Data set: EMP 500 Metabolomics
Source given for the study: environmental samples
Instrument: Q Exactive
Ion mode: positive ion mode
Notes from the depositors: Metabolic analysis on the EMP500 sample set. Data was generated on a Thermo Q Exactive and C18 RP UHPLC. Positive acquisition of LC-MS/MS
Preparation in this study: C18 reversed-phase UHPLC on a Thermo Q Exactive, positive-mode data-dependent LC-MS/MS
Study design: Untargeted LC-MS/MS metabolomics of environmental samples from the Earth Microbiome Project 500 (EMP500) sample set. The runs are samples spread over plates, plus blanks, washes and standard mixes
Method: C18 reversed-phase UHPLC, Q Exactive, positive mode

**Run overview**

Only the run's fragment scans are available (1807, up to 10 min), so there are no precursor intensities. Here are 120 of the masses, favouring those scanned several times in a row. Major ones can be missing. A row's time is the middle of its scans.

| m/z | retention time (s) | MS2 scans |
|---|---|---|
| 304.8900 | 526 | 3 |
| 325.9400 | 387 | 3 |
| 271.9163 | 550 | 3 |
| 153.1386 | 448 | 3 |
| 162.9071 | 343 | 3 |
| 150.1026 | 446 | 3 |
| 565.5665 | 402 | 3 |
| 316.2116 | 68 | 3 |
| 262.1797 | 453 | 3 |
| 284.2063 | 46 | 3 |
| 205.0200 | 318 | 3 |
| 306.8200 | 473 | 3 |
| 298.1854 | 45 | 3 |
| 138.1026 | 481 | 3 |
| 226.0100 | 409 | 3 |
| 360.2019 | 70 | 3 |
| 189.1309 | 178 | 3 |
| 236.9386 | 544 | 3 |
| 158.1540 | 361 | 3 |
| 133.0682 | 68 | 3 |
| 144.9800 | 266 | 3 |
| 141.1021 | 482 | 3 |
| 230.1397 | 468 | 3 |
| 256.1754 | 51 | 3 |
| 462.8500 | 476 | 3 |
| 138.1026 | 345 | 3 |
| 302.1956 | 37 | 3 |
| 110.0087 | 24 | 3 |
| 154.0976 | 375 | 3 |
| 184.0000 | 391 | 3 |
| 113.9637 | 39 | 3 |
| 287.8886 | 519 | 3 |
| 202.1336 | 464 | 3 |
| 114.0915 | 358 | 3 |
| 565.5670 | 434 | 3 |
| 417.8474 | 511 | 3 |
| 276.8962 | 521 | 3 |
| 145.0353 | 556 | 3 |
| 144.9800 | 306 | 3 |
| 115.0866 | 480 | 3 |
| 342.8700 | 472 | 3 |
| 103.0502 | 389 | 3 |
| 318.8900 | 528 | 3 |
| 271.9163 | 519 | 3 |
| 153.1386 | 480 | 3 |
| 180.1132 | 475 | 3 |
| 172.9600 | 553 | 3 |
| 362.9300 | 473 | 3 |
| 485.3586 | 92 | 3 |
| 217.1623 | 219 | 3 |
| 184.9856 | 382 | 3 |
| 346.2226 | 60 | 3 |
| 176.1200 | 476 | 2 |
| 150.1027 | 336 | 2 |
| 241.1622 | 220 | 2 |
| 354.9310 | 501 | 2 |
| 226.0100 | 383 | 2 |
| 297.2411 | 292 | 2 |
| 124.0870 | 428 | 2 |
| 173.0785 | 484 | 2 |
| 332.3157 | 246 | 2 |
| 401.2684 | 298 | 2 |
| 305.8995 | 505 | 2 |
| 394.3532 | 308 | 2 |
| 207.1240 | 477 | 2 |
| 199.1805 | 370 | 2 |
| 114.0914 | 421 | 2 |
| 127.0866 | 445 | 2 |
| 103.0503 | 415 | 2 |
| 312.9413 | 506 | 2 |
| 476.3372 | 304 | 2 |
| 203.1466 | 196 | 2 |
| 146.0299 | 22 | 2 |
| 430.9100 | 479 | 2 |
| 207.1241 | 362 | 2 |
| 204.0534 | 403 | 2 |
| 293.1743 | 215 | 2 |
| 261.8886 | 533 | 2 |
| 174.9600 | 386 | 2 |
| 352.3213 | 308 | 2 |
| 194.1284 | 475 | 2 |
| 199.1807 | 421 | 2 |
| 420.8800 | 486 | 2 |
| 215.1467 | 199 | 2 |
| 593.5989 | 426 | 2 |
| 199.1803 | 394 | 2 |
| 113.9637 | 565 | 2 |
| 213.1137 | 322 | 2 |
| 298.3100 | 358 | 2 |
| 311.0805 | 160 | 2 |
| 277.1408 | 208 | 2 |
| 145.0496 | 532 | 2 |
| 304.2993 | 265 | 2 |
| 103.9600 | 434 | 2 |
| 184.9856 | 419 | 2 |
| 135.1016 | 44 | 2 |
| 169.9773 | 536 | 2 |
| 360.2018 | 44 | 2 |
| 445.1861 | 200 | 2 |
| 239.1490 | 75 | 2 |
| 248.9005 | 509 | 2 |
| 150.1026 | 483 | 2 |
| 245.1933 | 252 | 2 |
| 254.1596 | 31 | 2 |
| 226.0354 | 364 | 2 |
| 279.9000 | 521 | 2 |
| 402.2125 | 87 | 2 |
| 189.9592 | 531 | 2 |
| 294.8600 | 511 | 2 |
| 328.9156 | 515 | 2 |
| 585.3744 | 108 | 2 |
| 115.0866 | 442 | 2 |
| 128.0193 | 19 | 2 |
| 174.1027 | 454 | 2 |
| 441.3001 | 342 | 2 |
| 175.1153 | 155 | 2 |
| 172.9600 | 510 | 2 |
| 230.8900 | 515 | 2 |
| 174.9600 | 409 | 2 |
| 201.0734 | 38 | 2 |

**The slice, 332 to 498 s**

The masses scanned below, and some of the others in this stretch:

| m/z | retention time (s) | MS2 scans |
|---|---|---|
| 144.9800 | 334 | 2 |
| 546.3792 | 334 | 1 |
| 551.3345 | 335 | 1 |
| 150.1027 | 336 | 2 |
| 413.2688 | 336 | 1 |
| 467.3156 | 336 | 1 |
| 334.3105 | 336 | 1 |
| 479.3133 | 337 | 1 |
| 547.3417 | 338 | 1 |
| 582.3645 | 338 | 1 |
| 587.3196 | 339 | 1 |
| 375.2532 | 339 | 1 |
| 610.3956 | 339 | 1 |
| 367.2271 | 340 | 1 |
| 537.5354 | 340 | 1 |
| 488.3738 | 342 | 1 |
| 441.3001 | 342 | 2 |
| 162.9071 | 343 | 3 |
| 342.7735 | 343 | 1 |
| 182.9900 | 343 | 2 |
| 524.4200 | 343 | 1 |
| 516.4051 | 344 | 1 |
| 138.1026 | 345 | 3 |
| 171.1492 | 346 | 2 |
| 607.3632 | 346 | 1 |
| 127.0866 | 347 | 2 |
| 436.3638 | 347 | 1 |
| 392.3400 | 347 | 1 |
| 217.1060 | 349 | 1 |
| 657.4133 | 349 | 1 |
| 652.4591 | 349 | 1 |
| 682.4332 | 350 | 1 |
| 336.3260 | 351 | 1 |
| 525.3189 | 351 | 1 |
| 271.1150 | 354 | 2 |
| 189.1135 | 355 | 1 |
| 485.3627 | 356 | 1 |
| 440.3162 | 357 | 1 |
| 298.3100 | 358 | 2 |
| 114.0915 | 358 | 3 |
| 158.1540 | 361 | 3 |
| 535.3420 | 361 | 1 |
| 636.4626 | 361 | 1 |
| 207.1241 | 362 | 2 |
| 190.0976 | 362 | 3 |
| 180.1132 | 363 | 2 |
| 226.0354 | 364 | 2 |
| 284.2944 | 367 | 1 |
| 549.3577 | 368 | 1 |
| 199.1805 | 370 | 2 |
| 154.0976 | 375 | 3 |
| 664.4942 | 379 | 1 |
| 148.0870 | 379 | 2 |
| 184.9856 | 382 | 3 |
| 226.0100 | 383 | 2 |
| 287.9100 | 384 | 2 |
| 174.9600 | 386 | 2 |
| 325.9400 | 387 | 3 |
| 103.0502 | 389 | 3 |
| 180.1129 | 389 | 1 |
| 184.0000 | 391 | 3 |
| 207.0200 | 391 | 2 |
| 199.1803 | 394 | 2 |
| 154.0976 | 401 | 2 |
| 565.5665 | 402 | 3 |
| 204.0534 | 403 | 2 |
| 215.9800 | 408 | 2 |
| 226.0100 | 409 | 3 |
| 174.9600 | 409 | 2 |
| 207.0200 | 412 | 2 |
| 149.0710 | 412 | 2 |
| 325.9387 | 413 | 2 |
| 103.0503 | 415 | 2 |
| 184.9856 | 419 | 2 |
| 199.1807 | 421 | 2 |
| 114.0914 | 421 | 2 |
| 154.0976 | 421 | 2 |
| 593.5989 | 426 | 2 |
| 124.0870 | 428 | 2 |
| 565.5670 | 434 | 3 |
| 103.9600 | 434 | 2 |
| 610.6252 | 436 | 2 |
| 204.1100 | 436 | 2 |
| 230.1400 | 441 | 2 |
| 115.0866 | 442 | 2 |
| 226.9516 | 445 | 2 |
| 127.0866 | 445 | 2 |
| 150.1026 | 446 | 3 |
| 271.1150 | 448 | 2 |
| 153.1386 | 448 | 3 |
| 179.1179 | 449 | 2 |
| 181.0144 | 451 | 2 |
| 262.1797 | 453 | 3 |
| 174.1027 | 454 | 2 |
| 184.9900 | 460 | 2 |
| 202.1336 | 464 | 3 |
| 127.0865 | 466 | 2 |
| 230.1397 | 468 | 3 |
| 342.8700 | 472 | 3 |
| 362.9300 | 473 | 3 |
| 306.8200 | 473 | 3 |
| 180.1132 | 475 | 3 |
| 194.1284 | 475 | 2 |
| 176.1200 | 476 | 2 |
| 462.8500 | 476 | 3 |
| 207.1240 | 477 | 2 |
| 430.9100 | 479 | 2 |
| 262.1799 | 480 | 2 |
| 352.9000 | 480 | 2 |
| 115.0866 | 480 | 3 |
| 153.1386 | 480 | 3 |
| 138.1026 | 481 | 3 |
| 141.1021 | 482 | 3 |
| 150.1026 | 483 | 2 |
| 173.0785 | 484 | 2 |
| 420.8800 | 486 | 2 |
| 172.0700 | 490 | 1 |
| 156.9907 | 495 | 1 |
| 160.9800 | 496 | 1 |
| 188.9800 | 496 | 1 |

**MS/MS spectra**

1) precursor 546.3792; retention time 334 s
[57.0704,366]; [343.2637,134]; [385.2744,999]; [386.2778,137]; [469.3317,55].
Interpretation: Likely formula C32H48O6 ([M+NH4]+, ion C32H52NO6+). (p = 0.92). Class: Prenol lipids.
Annotated peaks:
  57.0704 C4H9+
  343.2637 C23H35O2+
  385.2744 C25H37O3+
  469.3317 C30H45O4+ (C2H7NO2 lost)

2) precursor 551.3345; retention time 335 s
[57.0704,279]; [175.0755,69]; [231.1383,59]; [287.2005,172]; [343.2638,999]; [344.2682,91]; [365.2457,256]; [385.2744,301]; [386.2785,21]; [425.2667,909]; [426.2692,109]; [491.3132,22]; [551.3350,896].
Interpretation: Comes out with scan 1, and together they fit one molecule, C32H48O6, as [M+NH4]+ there and [M+Na]+ here. The ion is then C32H48NaO6+.
Annotated peaks:
  57.0704 C4H9+
  175.0755 C11H11O2+
  231.1383 C15H19O2+
  287.2005 C19H27O2+
  343.2638 C23H35O2+
  365.2457 C23H34NaO2+
  385.2744 C25H37O3+
  425.2667 C25H38NaO4+
  551.3350 C32H48NaO6+ precursor

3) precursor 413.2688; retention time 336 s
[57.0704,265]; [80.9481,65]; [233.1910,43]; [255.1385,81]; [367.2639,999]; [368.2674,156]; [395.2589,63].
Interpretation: Likely formula C26H36O4 ([M+H]+, ion C26H37O4+). (p = 0.97).
Annotated peaks:
  57.0704 C4H9+
  233.1910 C16H25O+
  255.1385 C17H19O2+
  367.2639 C25H35O2+ (CH2O2 lost)
  395.2589 C26H35O3+ (H2O lost)

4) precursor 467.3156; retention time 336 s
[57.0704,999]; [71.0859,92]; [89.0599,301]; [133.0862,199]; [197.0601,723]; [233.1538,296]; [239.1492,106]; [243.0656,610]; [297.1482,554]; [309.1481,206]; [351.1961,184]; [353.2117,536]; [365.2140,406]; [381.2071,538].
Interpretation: Low-mass fragments fit 133.0862 C6H13O3+, 89.0599 C4H9O2+, 71.0859 C5H11+, 57.0704 C4H9+. Commonly read as 133.0862 (polyethylene glycol unit), 89.0599 (polyethylene glycol unit), though other structures fit. No confident formula. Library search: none.

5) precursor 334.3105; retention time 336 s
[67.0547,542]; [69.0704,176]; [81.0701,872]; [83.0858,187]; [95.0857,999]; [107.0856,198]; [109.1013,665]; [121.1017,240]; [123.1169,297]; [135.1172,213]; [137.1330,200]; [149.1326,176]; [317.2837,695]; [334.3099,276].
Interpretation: The ion is C22H40NO+. (p = 1.00).
Annotated peaks:
  67.0547 C5H7+
  69.0704 C5H9+
  81.0701 C6H9+
  83.0858 C6H11+
  95.0857 C7H11+
  107.0856 C8H11+
  109.1013 C8H13+
  121.1017 C9H13+
  123.1169 C9H15+
  135.1172 C10H15+
  137.1330 C10H17+
  149.1326 C11H17+
  317.2837 C22H37O+ (NH3 lost)
  334.3099 C22H40NO+ precursor

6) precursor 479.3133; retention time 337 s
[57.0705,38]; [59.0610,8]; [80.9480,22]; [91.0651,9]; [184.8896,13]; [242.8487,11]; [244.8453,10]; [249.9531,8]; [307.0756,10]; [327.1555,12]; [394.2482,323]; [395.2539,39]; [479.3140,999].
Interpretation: Best ion formula, uncertain: C29H44NaO4+. (p = 0.70). Class: Steroids and steroid derivatives. This scan alone may not settle the call.
Annotated peaks:
  57.0705 C4H9+
  394.2482 C24H35NaO3+•
  479.3140 C29H44NaO4+ precursor

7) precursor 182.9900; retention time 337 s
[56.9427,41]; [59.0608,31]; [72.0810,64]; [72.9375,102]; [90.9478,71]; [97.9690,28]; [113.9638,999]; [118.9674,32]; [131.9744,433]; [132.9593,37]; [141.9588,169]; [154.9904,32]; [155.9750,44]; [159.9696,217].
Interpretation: Reads as inorganic or metal-containing ion. This scan alone may not settle the call. (p = 0.78)

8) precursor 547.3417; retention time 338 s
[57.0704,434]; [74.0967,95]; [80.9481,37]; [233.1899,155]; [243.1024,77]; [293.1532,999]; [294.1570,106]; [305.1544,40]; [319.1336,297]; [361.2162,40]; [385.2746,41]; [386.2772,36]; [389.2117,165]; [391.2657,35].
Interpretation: Low-mass fragments fit 74.0967 C4H12N+, 57.0704 C4H9+. Tentative formulas, best first: C27H51N2O7S+ 0.38. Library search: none.

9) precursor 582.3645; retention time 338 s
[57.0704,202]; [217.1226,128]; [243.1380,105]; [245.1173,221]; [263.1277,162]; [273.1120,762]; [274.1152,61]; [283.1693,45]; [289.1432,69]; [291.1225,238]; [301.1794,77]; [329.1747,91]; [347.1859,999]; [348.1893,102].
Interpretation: Likely formula C31H48O9 ([M+NH4]+, ion C31H52NO9+). Another ion of the same compound would help confirm this. (p = 0.90).
Annotated peaks:
  57.0704 C4H9+
  217.1226 C14H17O2+
  243.1380 C16H19O2+
  245.1173 C15H17O3+
  263.1277 C15H19O4+
  273.1120 C16H17O4+
  283.1693 C19H23O2+
  289.1432 C17H21O4+
  291.1225 C16H19O5+
  301.1794 C19H25O3+
  347.1859 C20H27O5+

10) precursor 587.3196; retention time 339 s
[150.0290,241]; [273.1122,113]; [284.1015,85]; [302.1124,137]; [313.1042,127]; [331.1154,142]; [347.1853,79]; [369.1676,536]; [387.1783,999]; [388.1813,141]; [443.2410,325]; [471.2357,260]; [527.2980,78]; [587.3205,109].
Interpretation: Elutes with scan 9, and together they fit one molecule, C31H48O9, as [M+NH4]+ there and [M+Na]+ here. So this ion is probably C31H48NaO9+.
Annotated peaks:
  273.1122 C16H17O4+
  302.1124 C15H19NaO5+•
  313.1042 C16H18NaO5+
  331.1154 C16H20NaO6+
  347.1853 C20H27O5+
  369.1676 C20H26NaO5+
  387.1783 C20H28NaO6+
  471.2357 C25H36NaO7+
  527.2980 C29H44NaO7+ (C2H4O2 lost)
  587.3205 C31H48NaO9+ precursor

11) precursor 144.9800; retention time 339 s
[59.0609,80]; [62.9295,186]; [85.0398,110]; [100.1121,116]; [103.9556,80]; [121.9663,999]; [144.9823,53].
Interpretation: Reads as inorganic or metal-containing ion. This scan alone may not settle the call. (p = 0.78)

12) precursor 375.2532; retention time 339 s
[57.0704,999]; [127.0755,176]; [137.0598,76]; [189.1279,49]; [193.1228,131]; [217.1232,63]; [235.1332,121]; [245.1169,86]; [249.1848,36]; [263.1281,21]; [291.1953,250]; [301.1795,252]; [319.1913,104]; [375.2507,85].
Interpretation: Likely formula C23H34O4 ([M+H]+, ion C23H35O4+). (p = 0.86).
Annotated peaks:
  57.0704 C4H9+
  127.0755 C7H11O2+
  137.0598 C8H9O2+
  189.1279 C13H17O+
  193.1228 C12H17O2+
  217.1232 C14H17O2+
  235.1332 C14H19O3+
  245.1169 C15H17O3+
  291.1953 C18H27O3+ (C5H8O lost)
  301.1795 C19H25O3+ (C4H10O lost)
  319.1913 C19H27O4+ (C4H8 lost)
  375.2507 C23H35O4+ precursor

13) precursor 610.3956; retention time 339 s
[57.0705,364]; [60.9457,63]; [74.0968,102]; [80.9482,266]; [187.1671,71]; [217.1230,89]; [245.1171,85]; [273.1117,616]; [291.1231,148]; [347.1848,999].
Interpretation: Best ion formula, uncertain: C26H58NO14+. The selected precursor is its M+2 isotope peak.

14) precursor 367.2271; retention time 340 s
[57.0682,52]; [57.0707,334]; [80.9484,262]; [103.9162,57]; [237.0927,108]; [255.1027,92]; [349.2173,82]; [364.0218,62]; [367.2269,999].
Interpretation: Best ion formula, uncertain: C24H31O3+.

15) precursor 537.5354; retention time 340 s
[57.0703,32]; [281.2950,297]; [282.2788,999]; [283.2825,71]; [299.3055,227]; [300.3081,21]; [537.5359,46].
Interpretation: [M+H]+ of C34H68N2O2; a weak lead is N-[2-(hexadecanoylamino)ethyl]hexadecanamide, CCCCCCCCCCCCCCCC(=O)NCCNC(=O)CCCCCCCCCCCCCCC or something close to it. (p = 0.68).
Annotated peaks:
  281.2950 C18H37N2+
  282.2788 C18H36NO+
  299.3055 C18H39N2O+
  537.5359 C34H69N2O2+ precursor

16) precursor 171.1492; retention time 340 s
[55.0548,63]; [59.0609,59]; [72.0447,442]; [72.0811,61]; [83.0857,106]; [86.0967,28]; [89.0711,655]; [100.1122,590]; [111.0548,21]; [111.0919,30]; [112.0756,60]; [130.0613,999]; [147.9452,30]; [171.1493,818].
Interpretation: Likely formula C9H18N2O ([M+H]+, ion C9H19N2O+). (p = 0.92).
Annotated peaks:
  55.0548 C4H7+
  59.0609 C2H7N2+
  72.0447 C3H6NO+ (C6H13N lost)
  72.0811 C4H10N+ (C5H9NO lost)
  83.0857 C6H11+ (C3H8N2O lost)
  89.0711 C3H9N2O+ (C6H10 lost)
  100.1122 C6H14N+ (C3H5NO lost)
  112.0756 C6H10NO+ (C3H9N lost)
  171.1493 C9H19N2O+ precursor

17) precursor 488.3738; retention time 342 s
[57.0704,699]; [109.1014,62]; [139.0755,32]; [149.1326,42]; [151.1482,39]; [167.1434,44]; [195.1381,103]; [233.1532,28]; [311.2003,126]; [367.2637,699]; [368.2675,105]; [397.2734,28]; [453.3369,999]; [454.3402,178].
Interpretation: Likely formula C30H46O4 ([M+NH4]+, ion C30H50NO4+). (p = 0.92).
Annotated peaks:
  57.0704 C4H9+
  109.1014 C8H13+
  149.1326 C11H17+
  167.1434 C11H19O+
  195.1381 C12H19O2+
  453.3369 C30H45O3+ (H2O + NH3 lost)

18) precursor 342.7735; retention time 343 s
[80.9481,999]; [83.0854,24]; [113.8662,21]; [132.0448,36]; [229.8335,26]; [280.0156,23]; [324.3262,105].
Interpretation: Reads as inorganic or metal-containing ion. (p = 0.65)

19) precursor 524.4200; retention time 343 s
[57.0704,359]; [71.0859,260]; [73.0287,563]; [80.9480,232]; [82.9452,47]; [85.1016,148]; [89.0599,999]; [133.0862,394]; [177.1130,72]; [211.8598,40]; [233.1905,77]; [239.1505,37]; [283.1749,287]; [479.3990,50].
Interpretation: Low-mass fragments fit 133.0862 C6H13O3+, 89.0599 C4H9O2+, 85.1016 C6H13+, 73.0287 C3H5O2+, 71.0859 C5H11+, 57.0704 C4H9+. Commonly read as 133.0862 (polyethylene glycol unit), 89.0599 (polyethylene glycol unit), though other structures fit. No confident formula. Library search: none.

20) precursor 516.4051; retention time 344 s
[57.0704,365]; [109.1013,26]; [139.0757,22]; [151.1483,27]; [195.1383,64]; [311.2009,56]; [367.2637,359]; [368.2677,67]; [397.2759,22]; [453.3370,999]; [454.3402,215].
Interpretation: Likely formula C32H50O4 ([M+NH4]+, ion C32H54NO4+). (p = 0.88).
Annotated peaks:
  57.0704 C4H9+
  195.1383 C12H19O2+
  453.3370 C30H45O3+

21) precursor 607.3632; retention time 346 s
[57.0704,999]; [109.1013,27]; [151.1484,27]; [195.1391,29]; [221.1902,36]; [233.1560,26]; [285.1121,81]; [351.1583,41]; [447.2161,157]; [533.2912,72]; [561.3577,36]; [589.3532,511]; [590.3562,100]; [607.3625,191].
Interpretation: Formula C37H50O7 ([M+H]+), rings plus double bonds: 13. No structure assigned.
Annotated peaks:
  57.0704 C4H9+
  285.1121 C17H17O4+
  351.1583 C22H23O4+
  447.2161 C28H31O5+
  533.2912 C33H41O6+ (C4H10O lost)
  589.3532 C37H49O6+ (H2O lost)
  607.3625 C37H51O7+ precursor

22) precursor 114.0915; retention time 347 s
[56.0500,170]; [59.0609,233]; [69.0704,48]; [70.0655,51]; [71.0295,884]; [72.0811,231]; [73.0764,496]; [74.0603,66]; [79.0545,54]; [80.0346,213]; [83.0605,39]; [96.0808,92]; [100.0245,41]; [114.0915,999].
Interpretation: Best ion formula, uncertain: C6H12NO+. Much of the strong signal is not assigned to this ion.

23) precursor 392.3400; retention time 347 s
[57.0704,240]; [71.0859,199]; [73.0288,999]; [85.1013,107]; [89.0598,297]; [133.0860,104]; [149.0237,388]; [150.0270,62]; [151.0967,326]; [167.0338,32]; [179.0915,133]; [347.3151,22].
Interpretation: Likely formula C21H42O5 ([M+NH4]+, ion C21H46NO5+). (p = 0.78).
Candidates for C21H42O5 [M+NH4]+, with the chance of each:
  0.19 CCCCCCCCCCCCCCOCCOCCOCCOC=O (in silico)
  0.81 something else
Annotated peaks:
  57.0704 C4H9+
  71.0859 C5H11+
  73.0288 C3H5O2+
  85.1013 C6H13+
  151.0967 C6H15O4+
  179.0915 C7H15O5+

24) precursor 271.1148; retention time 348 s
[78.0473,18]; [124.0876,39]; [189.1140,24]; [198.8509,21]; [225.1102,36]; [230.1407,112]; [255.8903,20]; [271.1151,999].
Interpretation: Reads as inorganic or metal-containing ion. This scan alone may not settle the call. (p = 0.78)

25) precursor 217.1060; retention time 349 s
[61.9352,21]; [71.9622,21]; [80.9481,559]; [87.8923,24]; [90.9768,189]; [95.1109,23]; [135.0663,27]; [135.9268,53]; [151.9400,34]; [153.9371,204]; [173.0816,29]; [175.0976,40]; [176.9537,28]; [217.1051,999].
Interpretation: Reads as inorganic or metal-containing ion. (p = 0.80)

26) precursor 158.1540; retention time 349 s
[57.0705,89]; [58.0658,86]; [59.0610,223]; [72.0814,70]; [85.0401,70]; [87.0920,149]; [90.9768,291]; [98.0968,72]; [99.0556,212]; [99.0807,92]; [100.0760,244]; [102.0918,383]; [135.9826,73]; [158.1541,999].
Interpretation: The ion is C9H20NO+.

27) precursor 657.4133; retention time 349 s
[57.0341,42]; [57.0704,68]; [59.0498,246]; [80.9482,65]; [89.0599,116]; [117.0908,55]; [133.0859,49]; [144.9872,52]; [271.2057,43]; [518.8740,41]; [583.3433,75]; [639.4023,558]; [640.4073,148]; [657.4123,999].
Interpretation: Best ion formula, uncertain: C40H58NaO6+. Another ion of the same compound would help confirm this. (p = 0.60).
Annotated peaks:
  57.0341 C3H5O+
  57.0704 C4H9+
  59.0498 C3H7O+
  117.0908 C6H13O2+
  271.2057 C19H27O+
  583.3433 C36H48NaO5+ (C4H10O lost)
  639.4023 C40H56NaO5+ (H2O lost)
  657.4123 C40H58NaO6+ precursor

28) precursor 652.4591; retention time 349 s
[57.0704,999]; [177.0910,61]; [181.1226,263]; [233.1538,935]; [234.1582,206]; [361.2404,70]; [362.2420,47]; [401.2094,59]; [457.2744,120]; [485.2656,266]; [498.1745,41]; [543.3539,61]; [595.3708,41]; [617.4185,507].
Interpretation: Best ion formula, uncertain: C40H62NO6+. This scan alone may not settle the call. (p = 0.61).
Annotated peaks:
  57.0704 C4H9+
  177.0910 C11H13O2+
  181.1226 C11H17O2+
  233.1538 C15H21O2+
  617.4185 C40H57O5+ (H2O + NH3 lost)

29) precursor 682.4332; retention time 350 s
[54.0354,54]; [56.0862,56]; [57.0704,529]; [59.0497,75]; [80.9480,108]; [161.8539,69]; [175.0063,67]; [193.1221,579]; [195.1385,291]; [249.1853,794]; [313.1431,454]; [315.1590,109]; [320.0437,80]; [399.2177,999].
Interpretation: Low-mass fragments fit 59.0497 C3H7O+, 57.0704 C4H9+. Tentative formulas, best first: C40H60NO8+ 0.29. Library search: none.

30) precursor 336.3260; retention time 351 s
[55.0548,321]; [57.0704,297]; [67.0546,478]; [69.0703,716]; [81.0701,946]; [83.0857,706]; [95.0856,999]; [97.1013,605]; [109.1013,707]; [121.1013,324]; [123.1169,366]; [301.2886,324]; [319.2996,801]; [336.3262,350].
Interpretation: A weak lead: FA 22:2 amide, C22H41NO, [M+H]+. (p = 0.61).
Annotated peaks:
  55.0548 C4H7+
  57.0704 C4H9+
  67.0546 C5H7+
  69.0703 C5H9+
  81.0701 C6H9+
  83.0857 C6H11+
  95.0856 C7H11+
  97.1013 C7H13+
  109.1013 C8H13+
  121.1013 C9H13+
  123.1169 C9H15+
  301.2886 C22H37+ (H2O + NH3 lost)
  319.2996 C22H39O+ (NH3 lost)
  336.3262 C22H42NO+ precursor

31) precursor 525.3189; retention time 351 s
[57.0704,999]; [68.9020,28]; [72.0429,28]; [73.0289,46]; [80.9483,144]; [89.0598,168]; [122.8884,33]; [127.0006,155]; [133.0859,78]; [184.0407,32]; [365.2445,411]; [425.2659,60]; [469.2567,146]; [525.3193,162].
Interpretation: Mass differences fit C4H8 to 469.2567. Low-mass fragments fit 89.0598 C4H9O2+, 57.0704 C4H9+. Commonly read as 89.0598 (polyethylene glycol unit), though other structures fit. Tentative formulas, best first: C30H46NaO6+ 0.16. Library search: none.

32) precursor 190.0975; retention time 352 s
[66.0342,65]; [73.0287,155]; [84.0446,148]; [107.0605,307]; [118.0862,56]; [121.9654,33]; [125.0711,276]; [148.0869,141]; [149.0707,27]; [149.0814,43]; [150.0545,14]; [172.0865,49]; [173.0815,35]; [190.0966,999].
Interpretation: Likely formula C10H11N3O ([M+H]+, ion C10H12N3O+). (p = 0.72).
Candidates for C10H11N3O [M+H]+, with the chance of each:
  0.12 Cc1cc(C)n2c(=O)cc(C)nc2n1 (in silico)
  0.88 something else
Annotated peaks:
  66.0342 C4H4N+
  84.0446 C4H6NO+
  107.0605 C6H7N2+ (C4H5NO lost)
  125.0711 C6H9N2O+ (C4H3N lost)
  148.0869 C8H10N3+ (C2H2O lost)
  149.0707 C8H9N2O+ (C2H3N lost)
  172.0865 C10H10N3+ (H2O lost)
  190.0966 C10H12N3O+ precursor

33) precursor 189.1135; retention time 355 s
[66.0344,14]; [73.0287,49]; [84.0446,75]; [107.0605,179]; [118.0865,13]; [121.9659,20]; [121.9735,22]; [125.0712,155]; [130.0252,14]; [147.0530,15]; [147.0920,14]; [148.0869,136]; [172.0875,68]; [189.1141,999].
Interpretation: The ion is C10H13N4+. (p = 0.94).
Annotated peaks:
  66.0344 C4H4N+
  107.0605 C6H7N2+ (C4H6N2 lost)
  147.0920 C9H11N2+ (CH2N2 lost)
  148.0869 C8H10N3+ (C2H3N lost)
  172.0875 C10H10N3+ (NH3 lost)
  189.1141 C10H13N4+ precursor

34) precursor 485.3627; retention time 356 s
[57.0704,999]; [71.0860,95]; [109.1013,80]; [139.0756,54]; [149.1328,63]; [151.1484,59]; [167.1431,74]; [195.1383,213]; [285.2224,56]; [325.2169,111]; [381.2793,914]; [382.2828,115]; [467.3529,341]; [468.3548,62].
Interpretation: The ion is C31H49O4+. (p = 0.99).
Annotated peaks:
  57.0704 C4H9+
  71.0860 C5H11+
  109.1013 C8H13+
  139.0756 C8H11O2+
  149.1328 C11H17+
  151.1484 C11H19+
  167.1431 C11H19O+
  195.1383 C12H19O2+
  285.2224 C20H29O+
  325.2169 C22H29O2+
  381.2793 C26H37O2+
  467.3529 C31H47O3+ (H2O lost)

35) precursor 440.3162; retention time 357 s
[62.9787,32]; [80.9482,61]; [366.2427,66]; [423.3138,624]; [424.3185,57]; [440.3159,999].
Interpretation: The ion is C28H42NO3+. (p = 0.99).
Annotated peaks:
  366.2427 C24H32NO2+ (C4H10O lost)
  423.3138 C28H41NO2+•
  440.3159 C28H42NO3+ precursor

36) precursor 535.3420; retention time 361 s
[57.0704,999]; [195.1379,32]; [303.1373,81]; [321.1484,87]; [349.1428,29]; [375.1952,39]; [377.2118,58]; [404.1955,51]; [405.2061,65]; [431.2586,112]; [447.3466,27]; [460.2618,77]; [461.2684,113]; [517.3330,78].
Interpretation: The ion is best explained as C34H47O5+.
Annotated peaks:
  57.0704 C4H9+
  303.1373 C21H19O2+
  321.1484 C21H21O3+
  377.2118 C25H29O3+
  405.2061 C26H29O4+
  431.2586 C29H35O3+
  461.2684 C30H37O4+ (C4H10O lost)
  517.3330 C34H45O4+ (H2O lost)

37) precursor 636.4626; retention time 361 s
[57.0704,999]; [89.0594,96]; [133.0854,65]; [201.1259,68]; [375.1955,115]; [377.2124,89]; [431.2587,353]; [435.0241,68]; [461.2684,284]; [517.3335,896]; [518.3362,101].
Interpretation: Low-mass fragments fit 89.0594 C4H9O2+, 57.0704 C4H9+. No confident formula. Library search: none.

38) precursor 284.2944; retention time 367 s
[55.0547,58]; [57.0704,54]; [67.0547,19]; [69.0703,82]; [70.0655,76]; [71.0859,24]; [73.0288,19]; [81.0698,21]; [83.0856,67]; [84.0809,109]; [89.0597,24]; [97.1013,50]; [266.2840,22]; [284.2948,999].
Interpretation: The ion is C18H38NO+. May be an in-source fragment. (p = 1.00).
Annotated peaks:
  55.0547 C4H7+
  57.0704 C4H9+
  67.0547 C5H7+
  69.0703 C5H9+
  70.0655 C4H8N+
  71.0859 C5H11+
  81.0698 C6H9+
  83.0856 C6H11+
  84.0809 C5H10N+
  97.1013 C7H13+
  266.2840 C18H36N+ (H2O lost)
  284.2948 C18H38NO+ precursor

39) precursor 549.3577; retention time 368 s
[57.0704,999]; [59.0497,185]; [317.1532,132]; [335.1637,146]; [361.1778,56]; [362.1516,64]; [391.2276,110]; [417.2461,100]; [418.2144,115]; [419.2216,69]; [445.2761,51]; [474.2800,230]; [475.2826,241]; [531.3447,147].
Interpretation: Best ion formula, uncertain: C35H49O5+. (p = 0.64).
Annotated peaks:
  57.0704 C4H9+
  59.0497 C3H7O+
  317.1532 C22H21O2+
  335.1637 C22H23O3+
  391.2276 C26H31O3+
  418.2144 C27H30O4+•
  419.2216 C27H31O4+
  445.2761 C30H37O3+
  475.2826 C31H39O4+ (C4H10O lost)
  531.3447 C35H47O4+ (H2O lost)

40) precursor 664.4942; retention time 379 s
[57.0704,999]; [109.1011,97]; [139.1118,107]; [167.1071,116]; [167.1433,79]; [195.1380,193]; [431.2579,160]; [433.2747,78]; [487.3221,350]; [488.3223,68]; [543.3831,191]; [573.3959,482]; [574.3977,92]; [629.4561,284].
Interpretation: Likely formula C42H62O5 ([M+NH4]+, ion C42H66NO5+). (p = 0.94). Class: Benzene and substituted derivatives.
Annotated peaks:
  57.0704 C4H9+
  109.1011 C8H13+
  139.1118 C9H15O+
  167.1071 C10H15O2+
  167.1433 C11H19O+
  195.1380 C12H19O2+
  433.2747 C29H37O3+
  629.4561 C42H61O4+ (H2O + NH3 lost)

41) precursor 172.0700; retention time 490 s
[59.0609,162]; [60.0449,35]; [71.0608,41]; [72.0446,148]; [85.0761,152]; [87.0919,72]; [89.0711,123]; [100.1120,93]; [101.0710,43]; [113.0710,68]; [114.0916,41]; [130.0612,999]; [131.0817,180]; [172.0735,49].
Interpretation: Likely formula C6H9N3O3 ([M+H]+, ion C6H10N3O3+). (p = 0.88).
Annotated peaks:
  59.0609 C2H7N2+
  71.0608 C3H7N2+
  72.0446 C3H6NO+
  85.0761 C4H9N2+ (C2HNO3 lost)
  89.0711 C3H9N2O+ (C3HNO2 lost)
  101.0710 C4H9N2O+ (C2HNO2 lost)
  113.0710 C5H9N2O+ (CHNO2 lost)
  130.0612 C4H8N3O2+ (C2H2O lost)
  172.0735 C6H10N3O3+ precursor

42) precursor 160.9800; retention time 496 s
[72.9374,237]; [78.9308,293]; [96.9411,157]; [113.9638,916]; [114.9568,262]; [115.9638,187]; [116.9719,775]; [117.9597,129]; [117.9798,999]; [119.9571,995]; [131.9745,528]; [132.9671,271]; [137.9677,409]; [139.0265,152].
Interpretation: Reads as inorganic or metal-containing ion. (p = 0.80)

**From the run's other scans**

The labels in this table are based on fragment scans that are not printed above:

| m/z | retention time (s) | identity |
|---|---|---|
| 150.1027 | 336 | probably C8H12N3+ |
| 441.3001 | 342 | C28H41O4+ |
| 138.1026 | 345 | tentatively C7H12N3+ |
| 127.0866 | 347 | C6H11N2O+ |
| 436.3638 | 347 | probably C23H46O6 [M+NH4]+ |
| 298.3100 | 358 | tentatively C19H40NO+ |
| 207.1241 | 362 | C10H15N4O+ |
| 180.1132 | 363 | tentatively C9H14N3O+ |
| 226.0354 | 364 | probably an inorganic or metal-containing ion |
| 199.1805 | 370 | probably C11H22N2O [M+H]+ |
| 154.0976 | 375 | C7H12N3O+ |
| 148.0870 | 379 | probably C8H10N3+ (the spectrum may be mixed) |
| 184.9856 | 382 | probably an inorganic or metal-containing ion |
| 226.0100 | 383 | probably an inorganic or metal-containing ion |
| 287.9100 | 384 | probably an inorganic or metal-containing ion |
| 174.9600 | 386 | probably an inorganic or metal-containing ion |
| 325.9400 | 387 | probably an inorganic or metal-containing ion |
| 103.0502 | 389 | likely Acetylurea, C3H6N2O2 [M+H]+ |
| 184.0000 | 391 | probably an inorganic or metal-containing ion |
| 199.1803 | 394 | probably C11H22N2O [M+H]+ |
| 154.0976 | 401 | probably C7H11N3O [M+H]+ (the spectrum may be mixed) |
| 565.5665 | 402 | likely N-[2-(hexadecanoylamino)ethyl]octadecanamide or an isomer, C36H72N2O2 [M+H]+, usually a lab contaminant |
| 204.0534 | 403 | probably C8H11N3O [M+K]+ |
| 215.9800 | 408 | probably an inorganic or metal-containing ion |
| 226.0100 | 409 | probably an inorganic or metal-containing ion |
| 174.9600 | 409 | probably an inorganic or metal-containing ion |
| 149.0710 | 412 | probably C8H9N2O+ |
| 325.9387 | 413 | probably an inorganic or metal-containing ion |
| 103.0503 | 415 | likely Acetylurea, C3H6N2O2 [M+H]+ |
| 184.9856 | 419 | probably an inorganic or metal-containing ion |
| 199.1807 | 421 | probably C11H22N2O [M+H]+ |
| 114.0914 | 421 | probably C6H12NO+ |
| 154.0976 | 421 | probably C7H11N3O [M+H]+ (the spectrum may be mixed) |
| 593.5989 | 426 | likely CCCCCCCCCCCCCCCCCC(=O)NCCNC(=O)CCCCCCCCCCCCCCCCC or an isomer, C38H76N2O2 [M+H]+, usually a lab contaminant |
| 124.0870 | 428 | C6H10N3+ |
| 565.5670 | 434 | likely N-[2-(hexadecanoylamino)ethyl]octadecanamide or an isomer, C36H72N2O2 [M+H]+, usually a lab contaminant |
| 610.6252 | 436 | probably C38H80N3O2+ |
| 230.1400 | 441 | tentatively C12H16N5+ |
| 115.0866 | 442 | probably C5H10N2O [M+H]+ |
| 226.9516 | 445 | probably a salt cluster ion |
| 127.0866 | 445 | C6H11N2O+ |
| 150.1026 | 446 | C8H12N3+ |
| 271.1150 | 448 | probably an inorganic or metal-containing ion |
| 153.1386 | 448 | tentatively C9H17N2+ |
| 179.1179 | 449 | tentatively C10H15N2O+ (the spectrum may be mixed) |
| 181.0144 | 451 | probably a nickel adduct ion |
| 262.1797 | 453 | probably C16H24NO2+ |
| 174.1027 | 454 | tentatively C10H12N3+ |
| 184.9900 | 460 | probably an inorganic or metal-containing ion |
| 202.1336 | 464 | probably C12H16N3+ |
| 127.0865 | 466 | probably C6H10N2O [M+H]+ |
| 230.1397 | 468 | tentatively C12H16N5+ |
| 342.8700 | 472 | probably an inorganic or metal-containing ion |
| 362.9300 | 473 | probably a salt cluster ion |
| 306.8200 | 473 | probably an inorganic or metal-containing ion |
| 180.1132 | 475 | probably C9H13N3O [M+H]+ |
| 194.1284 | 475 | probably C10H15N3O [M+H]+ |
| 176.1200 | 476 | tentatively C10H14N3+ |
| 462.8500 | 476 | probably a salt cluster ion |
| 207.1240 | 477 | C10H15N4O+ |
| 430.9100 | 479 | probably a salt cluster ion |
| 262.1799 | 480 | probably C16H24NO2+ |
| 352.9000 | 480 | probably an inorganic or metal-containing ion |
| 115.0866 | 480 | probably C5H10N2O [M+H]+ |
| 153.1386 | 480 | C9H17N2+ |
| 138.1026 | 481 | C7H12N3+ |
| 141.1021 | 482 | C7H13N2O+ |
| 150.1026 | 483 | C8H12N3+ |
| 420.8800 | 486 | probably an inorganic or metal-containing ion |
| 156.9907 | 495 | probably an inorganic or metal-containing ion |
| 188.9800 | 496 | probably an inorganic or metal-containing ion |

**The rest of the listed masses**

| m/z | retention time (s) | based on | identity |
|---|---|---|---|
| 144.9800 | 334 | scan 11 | probably an inorganic or metal-containing ion |
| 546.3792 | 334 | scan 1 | probably C32H48O6 [M+NH4]+ |
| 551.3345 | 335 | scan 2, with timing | probably [M+Na]+ of the molecule that gives 546.3792 (C32H48O6) |
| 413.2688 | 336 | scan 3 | probably C26H36O4 [M+H]+ |
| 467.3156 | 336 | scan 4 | unassigned |
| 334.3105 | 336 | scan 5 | C22H40NO+ |
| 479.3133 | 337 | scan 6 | tentatively C29H44NaO4+ |
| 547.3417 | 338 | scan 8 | unassigned |
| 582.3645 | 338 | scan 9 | probably C31H48O9 [M+NH4]+ |
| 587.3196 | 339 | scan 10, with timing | probably [M+Na]+ of the molecule that gives 582.3645 (C31H48O9) |
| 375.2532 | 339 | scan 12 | probably C23H34O4 [M+H]+ |
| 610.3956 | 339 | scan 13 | perhaps an isotope peak of C26H58NO14+ |
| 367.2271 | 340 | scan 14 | tentatively C24H31O3+ |
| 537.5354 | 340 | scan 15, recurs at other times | tentatively N-[2-(hexadecanoylamino)ethyl]hexadecanamide or an isomer, C34H68N2O2 [M+H]+, usually a lab contaminant (perhaps background, or a peak's tail) |
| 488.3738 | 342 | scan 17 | probably C30H46O4 [M+NH4]+ |
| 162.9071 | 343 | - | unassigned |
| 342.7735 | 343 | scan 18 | probably an inorganic or metal-containing ion |
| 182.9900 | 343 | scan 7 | probably an inorganic or metal-containing ion |
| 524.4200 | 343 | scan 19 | unassigned |
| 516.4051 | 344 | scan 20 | probably C32H50O4 [M+NH4]+ |
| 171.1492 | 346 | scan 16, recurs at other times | probably C9H18N2O [M+H]+ (perhaps background, or a peak's tail) |
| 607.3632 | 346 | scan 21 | probably C37H50O7 [M+H]+ |
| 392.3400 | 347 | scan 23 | probably C21H42O5 [M+NH4]+ |
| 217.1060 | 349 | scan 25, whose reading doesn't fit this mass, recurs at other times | unassigned (perhaps background, or a peak's tail) |
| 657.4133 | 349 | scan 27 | tentatively C40H58NaO6+ |
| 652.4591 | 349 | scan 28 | tentatively C40H62NO6+ |
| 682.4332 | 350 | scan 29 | unassigned |
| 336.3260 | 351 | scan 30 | tentatively FA 22:2 amide, C22H41NO [M+H]+, usually a lab contaminant |
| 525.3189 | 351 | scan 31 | unassigned |
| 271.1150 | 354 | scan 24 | probably an inorganic or metal-containing ion |
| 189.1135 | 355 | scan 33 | C10H13N4+ |
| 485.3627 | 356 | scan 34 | C31H49O4+ |
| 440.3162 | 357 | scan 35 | C28H42NO3+ |
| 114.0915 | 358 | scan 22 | tentatively C6H12NO+ (the spectrum may be mixed) |
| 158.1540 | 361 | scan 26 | probably C9H20NO+ |
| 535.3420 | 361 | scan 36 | C34H47O5+ |
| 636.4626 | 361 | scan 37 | unassigned |
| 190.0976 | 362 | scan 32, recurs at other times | probably C10H11N3O [M+H]+ (perhaps background, or a peak's tail) |
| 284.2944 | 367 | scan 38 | C18H38NO+ |
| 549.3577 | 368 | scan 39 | tentatively C35H49O5+ |
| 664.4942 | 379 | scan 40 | probably C42H62O5 [M+NH4]+ |
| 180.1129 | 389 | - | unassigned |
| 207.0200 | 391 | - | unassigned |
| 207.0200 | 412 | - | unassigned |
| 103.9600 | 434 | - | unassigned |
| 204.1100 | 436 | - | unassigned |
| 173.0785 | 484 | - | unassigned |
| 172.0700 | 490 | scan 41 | probably C6H9N3O3 [M+H]+ |
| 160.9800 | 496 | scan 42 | probably an inorganic or metal-containing ion |

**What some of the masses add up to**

- At 334 s, 2 masses probably come from one molecule, C32H48O6: 546.3792 [M+NH4]+ and 551.3345 [M+Na]+.
- At 338 s, 2 masses probably come from one molecule, C31H48O9: 582.3645 [M+NH4]+ and 587.3196 [M+Na]+.